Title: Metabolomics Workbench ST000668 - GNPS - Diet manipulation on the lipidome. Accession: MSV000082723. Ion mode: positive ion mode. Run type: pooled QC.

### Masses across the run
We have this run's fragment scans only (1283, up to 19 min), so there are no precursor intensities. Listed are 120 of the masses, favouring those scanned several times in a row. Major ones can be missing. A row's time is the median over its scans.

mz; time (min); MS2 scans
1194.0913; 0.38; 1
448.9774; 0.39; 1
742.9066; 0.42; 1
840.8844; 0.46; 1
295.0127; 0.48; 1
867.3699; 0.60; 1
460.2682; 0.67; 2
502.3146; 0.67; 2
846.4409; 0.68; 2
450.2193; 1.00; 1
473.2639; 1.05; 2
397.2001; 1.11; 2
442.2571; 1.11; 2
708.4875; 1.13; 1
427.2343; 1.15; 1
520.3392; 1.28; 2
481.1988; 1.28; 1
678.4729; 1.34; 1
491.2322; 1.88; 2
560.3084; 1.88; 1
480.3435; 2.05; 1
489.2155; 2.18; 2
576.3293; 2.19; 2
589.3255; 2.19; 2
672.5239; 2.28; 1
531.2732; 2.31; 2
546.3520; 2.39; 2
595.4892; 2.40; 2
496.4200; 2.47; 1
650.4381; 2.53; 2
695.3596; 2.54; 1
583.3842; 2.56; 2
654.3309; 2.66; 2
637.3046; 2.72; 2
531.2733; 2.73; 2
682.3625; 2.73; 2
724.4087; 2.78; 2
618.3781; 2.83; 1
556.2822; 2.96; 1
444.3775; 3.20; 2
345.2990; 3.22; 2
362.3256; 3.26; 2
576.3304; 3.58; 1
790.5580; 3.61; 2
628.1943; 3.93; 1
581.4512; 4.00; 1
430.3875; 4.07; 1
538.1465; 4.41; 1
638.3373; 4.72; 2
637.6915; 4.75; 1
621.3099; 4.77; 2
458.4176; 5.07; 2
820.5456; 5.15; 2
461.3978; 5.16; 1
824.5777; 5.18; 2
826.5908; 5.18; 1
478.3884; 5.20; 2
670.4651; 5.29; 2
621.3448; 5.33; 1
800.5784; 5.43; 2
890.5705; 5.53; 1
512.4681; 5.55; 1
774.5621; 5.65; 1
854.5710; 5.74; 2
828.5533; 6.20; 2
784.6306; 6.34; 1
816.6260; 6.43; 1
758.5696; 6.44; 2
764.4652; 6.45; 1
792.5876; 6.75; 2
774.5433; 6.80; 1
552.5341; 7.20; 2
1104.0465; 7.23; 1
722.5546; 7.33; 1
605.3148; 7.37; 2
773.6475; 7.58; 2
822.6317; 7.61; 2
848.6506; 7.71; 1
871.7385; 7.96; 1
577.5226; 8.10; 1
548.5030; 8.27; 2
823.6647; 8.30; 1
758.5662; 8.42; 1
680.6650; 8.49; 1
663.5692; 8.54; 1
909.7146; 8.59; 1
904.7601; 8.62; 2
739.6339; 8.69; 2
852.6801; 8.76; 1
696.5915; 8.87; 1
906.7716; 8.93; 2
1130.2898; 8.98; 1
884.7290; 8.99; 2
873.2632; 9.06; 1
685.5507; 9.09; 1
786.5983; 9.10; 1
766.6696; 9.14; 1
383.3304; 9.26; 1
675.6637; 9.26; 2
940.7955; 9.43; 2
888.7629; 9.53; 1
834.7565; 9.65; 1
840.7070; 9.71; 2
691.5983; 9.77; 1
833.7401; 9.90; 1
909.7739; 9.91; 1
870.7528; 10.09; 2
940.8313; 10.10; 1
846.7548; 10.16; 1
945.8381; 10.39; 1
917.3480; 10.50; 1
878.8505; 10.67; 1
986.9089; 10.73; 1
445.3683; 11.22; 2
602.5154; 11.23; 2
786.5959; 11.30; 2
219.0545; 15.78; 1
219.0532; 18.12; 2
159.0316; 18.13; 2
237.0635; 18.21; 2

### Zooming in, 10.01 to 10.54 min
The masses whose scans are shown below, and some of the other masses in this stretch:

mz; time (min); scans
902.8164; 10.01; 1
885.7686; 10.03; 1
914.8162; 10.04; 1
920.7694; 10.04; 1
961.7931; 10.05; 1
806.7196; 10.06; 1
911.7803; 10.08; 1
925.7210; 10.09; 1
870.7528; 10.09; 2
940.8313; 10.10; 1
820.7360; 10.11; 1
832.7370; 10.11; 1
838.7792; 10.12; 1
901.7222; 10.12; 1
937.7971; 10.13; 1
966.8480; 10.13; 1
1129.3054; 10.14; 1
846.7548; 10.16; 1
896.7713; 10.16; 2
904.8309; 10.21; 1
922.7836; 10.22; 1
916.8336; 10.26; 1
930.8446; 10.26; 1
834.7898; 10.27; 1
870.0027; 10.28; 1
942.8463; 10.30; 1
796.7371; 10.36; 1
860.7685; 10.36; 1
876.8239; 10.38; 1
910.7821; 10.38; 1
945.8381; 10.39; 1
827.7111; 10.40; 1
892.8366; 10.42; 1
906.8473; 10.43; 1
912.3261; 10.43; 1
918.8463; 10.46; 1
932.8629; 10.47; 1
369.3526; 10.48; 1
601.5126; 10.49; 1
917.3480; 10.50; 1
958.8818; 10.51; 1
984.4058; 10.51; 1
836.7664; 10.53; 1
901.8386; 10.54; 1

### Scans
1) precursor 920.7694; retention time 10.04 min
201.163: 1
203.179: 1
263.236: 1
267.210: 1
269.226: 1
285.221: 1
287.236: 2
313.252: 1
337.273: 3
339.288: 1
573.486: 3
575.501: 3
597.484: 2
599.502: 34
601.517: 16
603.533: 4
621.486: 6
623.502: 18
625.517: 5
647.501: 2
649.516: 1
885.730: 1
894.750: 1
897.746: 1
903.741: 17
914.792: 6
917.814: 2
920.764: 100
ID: Lipid: TG 56:8 (C59H98O6, [M+NH4]+).
Annotated peaks: m/z 287.236 C20H31O+ | m/z 337.273 C21H37O3+ | m/z 339.288 C21H39O3+ | m/z 573.486 C37H65O4+ | m/z 575.501 C37H67O4+ | m/z 597.484 C39H65O4+ | m/z 599.502 C39H67O4+ | m/z 601.517 C39H69O4+ | m/z 603.533 C39H71O4+ | m/z 621.486 C41H65O4+ | m/z 623.502 C41H67O4+ | m/z 625.517 C41H69O4+ | m/z 647.501 C43H67O4+ | m/z 903.741 C59H99O6+ (loss of NH3) | m/z 920.764 precursor

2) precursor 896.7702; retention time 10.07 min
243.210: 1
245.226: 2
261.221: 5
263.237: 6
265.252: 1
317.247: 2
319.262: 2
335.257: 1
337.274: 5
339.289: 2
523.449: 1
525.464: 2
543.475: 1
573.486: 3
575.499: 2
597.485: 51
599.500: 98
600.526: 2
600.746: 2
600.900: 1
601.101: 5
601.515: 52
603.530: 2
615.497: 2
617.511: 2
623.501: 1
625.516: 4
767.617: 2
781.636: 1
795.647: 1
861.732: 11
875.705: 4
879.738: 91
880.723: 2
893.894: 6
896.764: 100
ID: Level 3: TG 54:6 | C57H98O6 | [M+NH4]+.
Annotated peaks: m/z 261.221 C18H29O+ | m/z 263.237 C18H31O+ | m/z 337.274 C21H37O3+ | m/z 597.485 C39H65O4+ | m/z 599.500 C39H67O4+ | m/z 601.515 C39H69O4+ | m/z 861.732 C57H97O5+ (loss of H2O + NH3) | m/z 879.738 C57H99O6+ (loss of NH3) | m/z 896.764 precursor

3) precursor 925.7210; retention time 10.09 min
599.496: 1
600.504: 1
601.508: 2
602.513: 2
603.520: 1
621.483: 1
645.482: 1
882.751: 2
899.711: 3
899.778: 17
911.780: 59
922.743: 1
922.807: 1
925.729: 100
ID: Comes out with scan 1, and together they fit one molecule, C59H98O6, as [M+NH4]+ there and [M+Na]+ here. That would make the ion C59H98NaO6+.

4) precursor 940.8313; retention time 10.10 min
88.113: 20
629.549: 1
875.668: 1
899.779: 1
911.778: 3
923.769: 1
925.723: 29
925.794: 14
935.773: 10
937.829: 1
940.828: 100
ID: Best ion formula, uncertain: C60H110NO6+. A better scan would help confirm this.

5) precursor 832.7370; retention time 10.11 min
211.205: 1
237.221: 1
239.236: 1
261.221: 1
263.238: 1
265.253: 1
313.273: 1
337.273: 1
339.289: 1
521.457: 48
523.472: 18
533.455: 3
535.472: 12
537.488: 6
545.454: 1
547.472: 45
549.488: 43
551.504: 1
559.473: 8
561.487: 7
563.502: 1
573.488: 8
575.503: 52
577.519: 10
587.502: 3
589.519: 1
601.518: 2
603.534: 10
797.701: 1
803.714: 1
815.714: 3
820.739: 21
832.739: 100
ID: Ion formula C52H98NO6+; adduct and structure open. (p = 1.00). Likely class: Glycerolipids.
Annotated peaks: m/z 521.457 C33H61O4+ | m/z 523.472 C33H63O4+ | m/z 533.455 C34H61O4+ | m/z 535.472 C34H63O4+ | m/z 537.488 C34H65O4+ | m/z 547.472 C35H63O4+ | m/z 549.488 C35H65O4+ | m/z 559.473 C36H63O4+ | m/z 561.487 C36H65O4+ | m/z 573.488 C37H65O4+ | m/z 575.503 C37H67O4+ | m/z 577.519 C37H69O4+ | m/z 587.502 C38H67O4+ | m/z 603.534 C39H71O4+ | m/z 815.714 C52H95O6+ (loss of NH3) | m/z 832.739 precursor

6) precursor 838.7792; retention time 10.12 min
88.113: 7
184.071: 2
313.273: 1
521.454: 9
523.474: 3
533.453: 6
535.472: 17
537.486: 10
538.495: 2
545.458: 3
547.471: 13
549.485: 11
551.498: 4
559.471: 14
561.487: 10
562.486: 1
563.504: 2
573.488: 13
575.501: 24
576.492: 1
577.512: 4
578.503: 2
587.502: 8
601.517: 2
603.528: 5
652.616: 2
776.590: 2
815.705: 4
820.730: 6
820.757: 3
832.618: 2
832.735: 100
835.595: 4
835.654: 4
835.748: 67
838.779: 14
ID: Best ion formula, uncertain: C52H104NO6+. A better scan would help confirm this. Much of the strong signal is not assigned to this ion.

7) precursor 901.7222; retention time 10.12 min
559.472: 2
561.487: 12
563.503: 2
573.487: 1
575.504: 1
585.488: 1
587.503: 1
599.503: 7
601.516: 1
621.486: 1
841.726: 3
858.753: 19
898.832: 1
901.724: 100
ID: Appears at about the same time as scan 2, and together they fit one molecule, C57H98O6, as [M+NH4]+ there and [M+Na]+ here. That would make the ion C57H98NaO6+.

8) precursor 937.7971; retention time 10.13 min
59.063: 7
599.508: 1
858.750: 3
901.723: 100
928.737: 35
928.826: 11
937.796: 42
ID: Ion formula C59H105N2O6+; adduct and structure open. This ion alone may not settle the call. Much of the strong signal is not assigned to this ion.

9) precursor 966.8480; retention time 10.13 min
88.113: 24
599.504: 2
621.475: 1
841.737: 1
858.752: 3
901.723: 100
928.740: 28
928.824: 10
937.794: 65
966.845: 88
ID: Best ion formula, uncertain: C62H112NO6+. Much of the strong signal is not assigned to this ion.

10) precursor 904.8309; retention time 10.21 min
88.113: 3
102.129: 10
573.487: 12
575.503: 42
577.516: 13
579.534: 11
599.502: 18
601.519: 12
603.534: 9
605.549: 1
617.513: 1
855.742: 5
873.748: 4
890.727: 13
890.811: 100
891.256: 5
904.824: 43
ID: Ion formula C57H110NO6+; adduct and structure open. (p = 0.95).
Annotated peaks: m/z 575.503 C37H67O4+ | m/z 577.516 C37H69O4+ | m/z 579.534 C37H71O4+ | m/z 603.534 C39H71O4+ | m/z 890.811 C56H108NO6+ (loss of CH2) | m/z 904.824 precursor

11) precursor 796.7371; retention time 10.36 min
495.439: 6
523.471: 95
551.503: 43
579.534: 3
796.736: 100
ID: Likely formula C49H94O6 ([M+NH4]+, ion C49H98NO6+). (p = 0.97). Likely class: Glycerolipids.
Annotated peaks: m/z 495.439 C31H59O4+ | m/z 523.471 C33H63O4+ | m/z 551.503 C35H67O4+ | m/z 796.736 precursor

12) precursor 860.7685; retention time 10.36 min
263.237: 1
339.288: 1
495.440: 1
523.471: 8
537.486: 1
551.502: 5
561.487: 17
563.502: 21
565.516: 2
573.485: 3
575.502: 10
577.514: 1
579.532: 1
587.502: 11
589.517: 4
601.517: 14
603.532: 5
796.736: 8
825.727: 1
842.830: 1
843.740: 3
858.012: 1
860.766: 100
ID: Ion formula C54H102NO6+; adduct and structure open. (p = 1.00).
Annotated peaks: m/z 523.471 C33H63O4+ | m/z 551.502 C35H67O4+ | m/z 561.487 C36H65O4+ | m/z 563.502 C36H67O4+ | m/z 565.516 C36H69O4+ | m/z 573.485 C37H65O4+ | m/z 575.502 C37H67O4+ | m/z 587.502 C38H67O4+ | m/z 589.517 C38H69O4+ | m/z 601.517 C39H69O4+ | m/z 603.532 C39H71O4+ | m/z 796.736 C49H98NO6+ (loss of C5H4) | m/z 843.740 C54H99O6+ (loss of NH3) | m/z 860.766 precursor

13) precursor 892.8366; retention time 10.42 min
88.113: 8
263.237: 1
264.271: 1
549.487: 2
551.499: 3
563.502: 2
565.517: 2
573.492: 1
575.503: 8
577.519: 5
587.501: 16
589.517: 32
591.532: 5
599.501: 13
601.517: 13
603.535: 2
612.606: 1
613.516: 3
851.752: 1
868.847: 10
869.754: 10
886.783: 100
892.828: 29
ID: Best ion formula, uncertain: C56H110NO6+. A better scan would help confirm this. Much of the strong signal is not assigned to this ion.

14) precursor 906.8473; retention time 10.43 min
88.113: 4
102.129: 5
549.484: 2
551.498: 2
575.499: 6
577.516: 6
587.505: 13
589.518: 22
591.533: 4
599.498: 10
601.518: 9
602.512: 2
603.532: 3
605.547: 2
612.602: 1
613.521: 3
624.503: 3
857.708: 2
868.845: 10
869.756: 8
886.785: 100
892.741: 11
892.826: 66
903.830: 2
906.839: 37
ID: Best ion formula, uncertain: C57H112NO6+. A better scan would help confirm this.

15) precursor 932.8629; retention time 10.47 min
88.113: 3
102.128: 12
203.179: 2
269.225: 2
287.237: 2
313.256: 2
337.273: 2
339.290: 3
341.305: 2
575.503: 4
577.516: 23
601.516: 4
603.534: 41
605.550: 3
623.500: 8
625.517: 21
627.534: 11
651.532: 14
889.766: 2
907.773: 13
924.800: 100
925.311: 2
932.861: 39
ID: Ion formula C59H114NO6+; adduct and structure open. Much of the strong signal is not assigned to this ion.

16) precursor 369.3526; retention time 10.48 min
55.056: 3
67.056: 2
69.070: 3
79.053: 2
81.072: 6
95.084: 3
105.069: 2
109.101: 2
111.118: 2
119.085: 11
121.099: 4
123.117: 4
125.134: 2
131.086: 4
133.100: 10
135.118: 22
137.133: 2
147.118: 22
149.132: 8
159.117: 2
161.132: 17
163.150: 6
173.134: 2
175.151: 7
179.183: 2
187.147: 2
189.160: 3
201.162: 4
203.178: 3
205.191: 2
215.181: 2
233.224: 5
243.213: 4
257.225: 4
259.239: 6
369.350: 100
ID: Ion formula C27H45+; adduct and structure open. A better scan would help confirm this. (p = 0.95).
Annotated peaks: m/z 69.070 C5H9+ | m/z 105.069 C8H9+ | m/z 109.101 C8H13+ | m/z 111.118 C8H15+ | m/z 119.085 C9H11+ | m/z 123.117 C9H15+ | m/z 131.086 C10H11+ | m/z 133.100 C10H13+ | m/z 135.118 C10H15+ | m/z 137.133 C10H17+ | m/z 149.132 C11H17+ | m/z 159.117 C12H15+ | m/z 161.132 C12H17+ | m/z 173.134 C13H17+ | m/z 257.225 C19H29+ | m/z 369.350 precursor

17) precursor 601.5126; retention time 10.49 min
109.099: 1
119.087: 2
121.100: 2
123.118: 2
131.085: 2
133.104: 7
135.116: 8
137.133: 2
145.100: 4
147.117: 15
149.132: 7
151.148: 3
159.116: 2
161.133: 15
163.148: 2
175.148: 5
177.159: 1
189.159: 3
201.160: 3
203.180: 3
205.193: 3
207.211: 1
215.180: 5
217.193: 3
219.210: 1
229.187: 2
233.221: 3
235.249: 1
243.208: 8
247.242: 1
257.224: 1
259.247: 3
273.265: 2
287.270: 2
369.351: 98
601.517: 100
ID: By mass alone: 161.133 C12H17+, 149.132 C11H17+, 147.117 C11H15+. No formula scored well. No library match.

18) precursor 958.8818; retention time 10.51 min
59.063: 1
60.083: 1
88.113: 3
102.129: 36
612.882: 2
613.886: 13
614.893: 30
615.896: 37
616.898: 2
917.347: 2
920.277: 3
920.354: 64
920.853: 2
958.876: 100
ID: Best ion formula, uncertain: C61H116NO6+. A better scan would help confirm this. Much of the strong signal is not assigned to this ion.

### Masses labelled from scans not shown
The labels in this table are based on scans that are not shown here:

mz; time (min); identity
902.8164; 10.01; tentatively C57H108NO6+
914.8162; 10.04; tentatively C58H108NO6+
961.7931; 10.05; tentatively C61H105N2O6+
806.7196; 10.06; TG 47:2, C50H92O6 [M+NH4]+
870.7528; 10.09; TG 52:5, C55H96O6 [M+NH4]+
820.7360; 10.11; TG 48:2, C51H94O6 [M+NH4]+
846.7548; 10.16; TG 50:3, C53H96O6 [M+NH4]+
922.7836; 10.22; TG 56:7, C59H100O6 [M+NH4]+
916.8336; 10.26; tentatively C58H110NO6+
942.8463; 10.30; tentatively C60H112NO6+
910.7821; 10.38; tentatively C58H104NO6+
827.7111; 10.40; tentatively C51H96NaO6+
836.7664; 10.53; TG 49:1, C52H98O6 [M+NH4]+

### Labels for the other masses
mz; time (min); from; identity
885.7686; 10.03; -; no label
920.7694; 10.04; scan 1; TG 56:8, C59H98O6 [M+NH4]+
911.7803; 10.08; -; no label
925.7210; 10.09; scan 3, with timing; probably [M+Na]+ of the molecule that gives 920.7694 (TG 56:8)
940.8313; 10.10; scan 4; tentatively C60H110NO6+
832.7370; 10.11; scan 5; C52H98NO6+
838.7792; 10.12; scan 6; tentatively C52H104NO6+ (the spectrum may be mixed)
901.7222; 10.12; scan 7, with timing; probably [M+Na]+ of the molecule that gives 896.7713 (TG 54:6)
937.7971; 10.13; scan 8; probably C59H105N2O6+ (the spectrum may be mixed)
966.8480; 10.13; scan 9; tentatively C62H112NO6+ (the spectrum may be mixed)
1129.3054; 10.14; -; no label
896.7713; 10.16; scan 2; TG 54:6, C57H98O6 [M+NH4]+
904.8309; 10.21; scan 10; C57H110NO6+
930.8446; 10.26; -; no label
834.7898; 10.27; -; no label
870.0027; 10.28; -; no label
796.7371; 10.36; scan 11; probably C49H94O6 [M+NH4]+
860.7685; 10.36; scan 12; C54H102NO6+
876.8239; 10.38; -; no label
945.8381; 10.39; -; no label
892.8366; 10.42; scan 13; tentatively C56H110NO6+ (the spectrum may be mixed)
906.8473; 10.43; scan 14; tentatively C57H112NO6+
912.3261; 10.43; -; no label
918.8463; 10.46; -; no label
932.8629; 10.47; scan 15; probably C59H114NO6+ (the spectrum may be mixed)
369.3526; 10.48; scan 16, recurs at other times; probably C27H45+ (perhaps background, or a peak's tail)
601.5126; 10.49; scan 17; no label
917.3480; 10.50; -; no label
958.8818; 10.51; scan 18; tentatively C61H116NO6+ (the spectrum may be mixed)
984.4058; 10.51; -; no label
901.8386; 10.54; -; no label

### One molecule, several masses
- At 10.04 min, 2 masses probably come from one molecule, TG 56:8 (C59H98O6): 920.7694 [M+NH4]+ and 925.7210 [M+Na]+.
- At 10.16 min, 2 masses probably come from one molecule, TG 54:6 (C57H98O6): 896.7713 [M+NH4]+ and 901.7222 [M+Na]+.